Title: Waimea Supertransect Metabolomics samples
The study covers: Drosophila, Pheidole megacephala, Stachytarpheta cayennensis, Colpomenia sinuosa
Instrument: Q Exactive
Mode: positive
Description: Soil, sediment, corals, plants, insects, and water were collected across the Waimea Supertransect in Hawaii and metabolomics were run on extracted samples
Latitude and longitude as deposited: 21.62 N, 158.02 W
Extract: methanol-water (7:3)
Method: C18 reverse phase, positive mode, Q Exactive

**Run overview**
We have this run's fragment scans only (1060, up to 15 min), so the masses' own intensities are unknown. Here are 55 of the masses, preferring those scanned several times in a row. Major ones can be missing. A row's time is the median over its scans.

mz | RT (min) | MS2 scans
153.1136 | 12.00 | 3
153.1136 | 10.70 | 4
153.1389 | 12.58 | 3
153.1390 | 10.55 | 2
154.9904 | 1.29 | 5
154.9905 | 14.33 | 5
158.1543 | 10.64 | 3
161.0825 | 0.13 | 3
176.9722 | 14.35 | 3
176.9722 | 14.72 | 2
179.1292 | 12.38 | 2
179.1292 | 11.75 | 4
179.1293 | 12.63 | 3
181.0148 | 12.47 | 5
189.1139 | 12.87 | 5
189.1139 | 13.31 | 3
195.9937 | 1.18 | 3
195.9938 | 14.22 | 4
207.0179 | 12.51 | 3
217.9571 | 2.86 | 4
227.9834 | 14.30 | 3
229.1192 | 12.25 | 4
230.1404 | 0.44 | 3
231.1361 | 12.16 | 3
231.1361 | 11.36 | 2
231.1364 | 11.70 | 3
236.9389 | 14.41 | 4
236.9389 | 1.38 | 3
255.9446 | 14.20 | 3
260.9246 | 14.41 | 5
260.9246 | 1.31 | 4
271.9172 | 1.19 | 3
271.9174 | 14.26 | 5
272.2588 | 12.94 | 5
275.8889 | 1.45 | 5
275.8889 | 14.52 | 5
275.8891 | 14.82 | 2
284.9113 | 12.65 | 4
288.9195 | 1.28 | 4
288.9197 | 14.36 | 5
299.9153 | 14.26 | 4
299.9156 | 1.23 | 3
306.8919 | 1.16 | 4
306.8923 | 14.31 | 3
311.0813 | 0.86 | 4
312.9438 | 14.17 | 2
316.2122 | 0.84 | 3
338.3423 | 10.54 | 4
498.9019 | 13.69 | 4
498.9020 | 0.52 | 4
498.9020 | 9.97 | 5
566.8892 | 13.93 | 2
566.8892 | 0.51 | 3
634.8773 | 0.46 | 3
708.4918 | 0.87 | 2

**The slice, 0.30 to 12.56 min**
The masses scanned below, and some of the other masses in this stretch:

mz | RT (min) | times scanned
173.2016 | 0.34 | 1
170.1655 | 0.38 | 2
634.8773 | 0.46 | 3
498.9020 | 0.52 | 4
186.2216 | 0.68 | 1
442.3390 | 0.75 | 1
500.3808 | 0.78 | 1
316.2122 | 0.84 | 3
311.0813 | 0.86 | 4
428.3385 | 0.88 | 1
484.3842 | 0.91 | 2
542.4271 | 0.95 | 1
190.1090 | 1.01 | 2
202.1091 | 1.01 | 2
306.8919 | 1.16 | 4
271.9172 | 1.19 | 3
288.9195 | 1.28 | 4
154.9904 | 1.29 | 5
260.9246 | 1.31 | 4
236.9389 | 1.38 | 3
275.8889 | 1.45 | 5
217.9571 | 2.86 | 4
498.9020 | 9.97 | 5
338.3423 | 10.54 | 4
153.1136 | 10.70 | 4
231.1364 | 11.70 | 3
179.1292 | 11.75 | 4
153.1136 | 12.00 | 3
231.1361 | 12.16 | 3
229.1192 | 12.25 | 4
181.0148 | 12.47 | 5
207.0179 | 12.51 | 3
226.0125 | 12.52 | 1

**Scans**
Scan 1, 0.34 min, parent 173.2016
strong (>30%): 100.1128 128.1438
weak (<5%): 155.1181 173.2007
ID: Likely formula C10H24N2 ([M+H]+, ion C10H25N2+). Class: Organonitrogen compounds.
Structure candidates for C10H24N2 [M+H]+, most likely first: 1-N,1-N,3-N-triethylbutane-1,3-diamine, CCNC(C)CCN(CC)CC: 13% | not listed: 87%
Peak formulas, by exact mass: 173.2007 C10H25N2+ precursor | 128.1438 C8H18N+ (loss of C2H7N) | 100.1128 C6H14N+ (loss of C4H11N)

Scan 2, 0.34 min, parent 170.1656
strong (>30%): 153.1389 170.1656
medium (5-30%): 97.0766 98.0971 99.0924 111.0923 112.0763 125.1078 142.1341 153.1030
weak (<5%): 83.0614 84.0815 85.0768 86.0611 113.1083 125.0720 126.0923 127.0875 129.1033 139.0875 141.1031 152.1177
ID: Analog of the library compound (CC=CC(=O)NCCCCCN); mass difference -0.9840, +HN -O. That gives C9H19N3 ([M+H]+). Suggests O replaced by NH (such as acid to amide). The formula is firmer than the structure.
Peak formulas, by exact mass: 170.1656 C9H20N3+ precursor | 153.1389 C9H17N2+ (loss of NH3) | 142.1341 C7H16N3+ (loss of C2H4) | 125.1078 C7H13N2+ (loss of C2H7N) | 113.1083 C6H13N2+ (loss of C3H7N) | 111.0923 C6H11N2+ (loss of C3H9N) | 99.0924 C5H11N2+ (loss of C4H9N) | 98.0971 C6H12N+ (loss of C3H8N2) | 97.0766 C5H9N2+ (loss of C4H11N) | 85.0768 C4H9N2+ (loss of C5H11N) | 84.0815 C5H10N+ (loss of C4H10N2) | 83.0614 C4H7N2+ (loss of C5H13N)

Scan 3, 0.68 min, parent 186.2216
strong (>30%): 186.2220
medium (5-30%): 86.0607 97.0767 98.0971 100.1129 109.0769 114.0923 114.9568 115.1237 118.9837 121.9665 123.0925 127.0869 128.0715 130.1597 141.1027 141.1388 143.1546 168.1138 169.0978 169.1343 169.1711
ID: Best ion formula, uncertain: C12H28N+. The call may need more than this one scan.

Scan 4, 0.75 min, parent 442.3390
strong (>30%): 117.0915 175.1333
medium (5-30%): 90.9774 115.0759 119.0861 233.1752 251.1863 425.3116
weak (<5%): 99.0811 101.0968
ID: [M+NH4]+ of C21H44O8; probably PPG (7), CC(O)COC(C)COC(C)COC(C)COC(C)COC(C)COC(C)CO or a near isomer.
Structure candidates for C21H44O8 [M+NH4]+, most likely first: PPG (7), CC(O)COC(C)COC(C)COC(C)COC(C)COC(C)COC(C)CO: 38% | CC(O)COCC(C)OCC(C)OCC(C)OCC(C)OCC(C)OCC(C)O: 4% | not listed: 58%
Peak formulas, by exact mass: 425.3116 C21H45O8+ (loss of NH3) | 251.1863 C12H27O5+ (loss of C9H21NO3) | 233.1752 C12H25O4+ | 175.1333 C9H19O3+ | 119.0861 C9H11+ | 117.0915 C6H13O2+ | 115.0759 C6H11O2+ | 99.0811 C6H11O+

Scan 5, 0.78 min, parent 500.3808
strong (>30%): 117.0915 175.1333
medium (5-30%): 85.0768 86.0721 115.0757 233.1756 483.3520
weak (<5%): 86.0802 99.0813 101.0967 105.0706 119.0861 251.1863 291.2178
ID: PPG (8), CC(O)COC(C)COC(C)COC(C)COC(C)COC(C)COC(C)COC(C)CO or a close isomer (C24H50O9, [M+NH4]+).
Structure candidates for C24H50O9 [M+NH4]+, most likely first: PPG (8), CC(O)COC(C)COC(C)COC(C)COC(C)COC(C)COC(C)COC(C)CO: 38% | OCCCOCCCOCCCOCCCOCCCOCCCOCCCOCCCO: 5% | CC(O)COC(C)COC(C)COC(C)COCC(C)OCC(C)OCC(C)OCC(C)O: 4% | not listed: 53%
Peak formulas, by exact mass: 233.1756 C12H25O4+ | 175.1333 C9H19O3+ | 117.0915 C6H13O2+ | 115.0757 C6H11O2+ | 105.0706 C8H9+ | 101.0967 C6H13O+ | 99.0813 C6H11O+

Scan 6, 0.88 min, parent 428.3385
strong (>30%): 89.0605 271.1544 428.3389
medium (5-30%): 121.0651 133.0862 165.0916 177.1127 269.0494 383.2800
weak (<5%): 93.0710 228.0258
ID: Likely formula C24H42O5 ([M+NH4]+, ion C24H46NO5+).
Peak formulas, by exact mass: 428.3389 C24H46NO5+ precursor | 383.2800 C22H39O5+ (loss of C2H7N) | 271.1544 C14H23O5+ (loss of C10H23N) | 165.0916 C10H13O2+ | 121.0651 C8H9O+ | 93.0710 C7H9+

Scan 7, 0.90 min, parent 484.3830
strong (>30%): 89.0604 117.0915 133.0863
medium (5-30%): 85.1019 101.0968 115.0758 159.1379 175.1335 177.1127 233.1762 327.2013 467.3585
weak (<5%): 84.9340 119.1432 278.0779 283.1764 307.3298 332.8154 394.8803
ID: Likely formula C24H50O8 ([M+NH4]+, ion C24H54NO8+).
Structure candidates for C24H50O8 [M+NH4]+, most likely first: CCCCCCCCCCOCCOCCOCCOCCOCCOCCOCCO: 54% | not listed: 46%
Peak formulas, by exact mass: 467.3585 C24H51O8+ (loss of NH3) | 283.1764 C12H27O7+ | 233.1762 C12H25O4+ | 177.1127 C8H17O4+ | 175.1335 C9H19O3+ | 159.1379 C9H19O2+ | 133.0863 C6H13O3+ | 117.0915 C6H13O2+ | 115.0758 C6H11O2+ | 101.0968 C6H13O+ | 89.0604 C4H9O2+ | 85.1019 C6H13+

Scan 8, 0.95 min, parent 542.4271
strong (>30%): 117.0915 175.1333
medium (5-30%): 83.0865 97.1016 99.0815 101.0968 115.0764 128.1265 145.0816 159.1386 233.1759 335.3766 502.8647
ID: Likely formula C27H56O9 ([M+NH4]+, ion C27H60NO9+).
Structure candidates for C27H56O9 [M+NH4]+, most likely first: CCCOC(C)COC(C)COC(C)COC(C)COC(C)COC(C)COC(C)COC(C)CO: 18% | CC(O)COC(C)COC(C)COC(C)COC(C)COC(C)COC(C)COC(C)COC(C)C (in silico): 15% | not listed: 67%
Peak formulas, by exact mass: 233.1759 C12H25O4+ | 175.1333 C9H19O3+ | 159.1386 C9H19O2+ | 117.0915 C6H13O2+ | 115.0764 C6H11O2+ | 101.0968 C6H13O+ | 99.0815 C6H11O+ | 97.1016 C7H13+ | 83.0865 C6H11+

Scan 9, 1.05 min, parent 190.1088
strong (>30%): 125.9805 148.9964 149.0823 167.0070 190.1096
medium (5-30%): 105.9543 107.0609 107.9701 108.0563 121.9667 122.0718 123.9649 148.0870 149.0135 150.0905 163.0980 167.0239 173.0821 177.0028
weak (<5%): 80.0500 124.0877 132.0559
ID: Composition C9H12N5+; not identified further. A better scan would help confirm this. Some main peaks are unassigned, so the spectrum may be mixed.

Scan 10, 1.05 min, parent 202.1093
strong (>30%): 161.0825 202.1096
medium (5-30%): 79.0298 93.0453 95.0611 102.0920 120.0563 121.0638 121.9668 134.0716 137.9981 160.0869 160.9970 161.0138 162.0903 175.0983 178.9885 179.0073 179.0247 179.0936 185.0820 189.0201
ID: Best ion formula, uncertain: C10H12N5+.
Peak formulas, by exact mass: 202.1096 C10H12N5+ precursor | 185.0820 C10H9N4+ (loss of NH3) | 175.0983 C9H11N4+ (loss of HCN) | 162.0903 C8H10N4+• | 161.0825 C8H9N4+ (loss of C2H3N) | 160.0869 C9H10N3+ (loss of CH2N2) | 134.0716 C7H8N3+ (loss of C3H4N2) | 121.0638 C6H7N3+• | 120.0563 C6H6N3+ (loss of C4H6N2) | 95.0611 C5H7N2+ (loss of C5H5N3) | 93.0453 C5H5N2+ (loss of C5H7N3) | 79.0298 C4H3N2+ (loss of C6H9N3)

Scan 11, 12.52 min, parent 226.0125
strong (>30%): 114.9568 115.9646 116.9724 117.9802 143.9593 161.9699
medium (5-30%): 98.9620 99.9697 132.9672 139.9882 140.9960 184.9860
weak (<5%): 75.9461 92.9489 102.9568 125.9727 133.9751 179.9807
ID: Reads as inorganic or metal-containing ion.

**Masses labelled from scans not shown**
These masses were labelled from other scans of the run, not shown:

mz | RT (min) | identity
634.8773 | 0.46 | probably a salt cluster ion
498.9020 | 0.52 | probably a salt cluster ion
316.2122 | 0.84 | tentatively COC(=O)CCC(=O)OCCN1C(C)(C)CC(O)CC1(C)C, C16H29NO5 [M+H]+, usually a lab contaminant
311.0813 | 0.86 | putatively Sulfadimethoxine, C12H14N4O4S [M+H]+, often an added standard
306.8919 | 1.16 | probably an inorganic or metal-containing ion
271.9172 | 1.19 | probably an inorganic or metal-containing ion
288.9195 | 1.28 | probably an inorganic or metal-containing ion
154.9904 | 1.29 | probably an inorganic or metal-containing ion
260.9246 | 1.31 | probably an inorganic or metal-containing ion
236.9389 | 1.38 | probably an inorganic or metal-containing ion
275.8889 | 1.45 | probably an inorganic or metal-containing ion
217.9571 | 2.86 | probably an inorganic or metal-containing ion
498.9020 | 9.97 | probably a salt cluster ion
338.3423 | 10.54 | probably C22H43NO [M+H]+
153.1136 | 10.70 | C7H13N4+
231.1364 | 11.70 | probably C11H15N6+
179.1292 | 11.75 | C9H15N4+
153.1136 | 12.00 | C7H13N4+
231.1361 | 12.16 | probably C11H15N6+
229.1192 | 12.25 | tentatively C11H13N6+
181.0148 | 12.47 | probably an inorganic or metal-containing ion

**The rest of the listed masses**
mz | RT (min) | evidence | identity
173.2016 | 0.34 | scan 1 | probably C10H24N2 [M+H]+
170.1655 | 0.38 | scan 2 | probably C9H19N3 [M+H]+
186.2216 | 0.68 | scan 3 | tentatively C12H28N+
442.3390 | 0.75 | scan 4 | likely PPG (7) or an isomer, C21H44O8 [M+NH4]+, usually a lab contaminant
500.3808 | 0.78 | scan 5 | PPG (8) or an isomer, C24H50O9 [M+NH4]+, usually a lab contaminant
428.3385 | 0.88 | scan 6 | probably C24H42O5 [M+NH4]+
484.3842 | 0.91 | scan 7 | probably C24H50O8 [M+NH4]+
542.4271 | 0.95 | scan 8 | probably C27H56O9 [M+NH4]+
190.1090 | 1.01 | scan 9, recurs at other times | probably C9H12N5+ (the spectrum may be mixed) (perhaps background, or a peak's tail)
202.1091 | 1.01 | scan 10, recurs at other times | tentatively C10H12N5+ (perhaps background, or a peak's tail)
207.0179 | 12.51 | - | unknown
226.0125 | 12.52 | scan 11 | probably an inorganic or metal-containing ion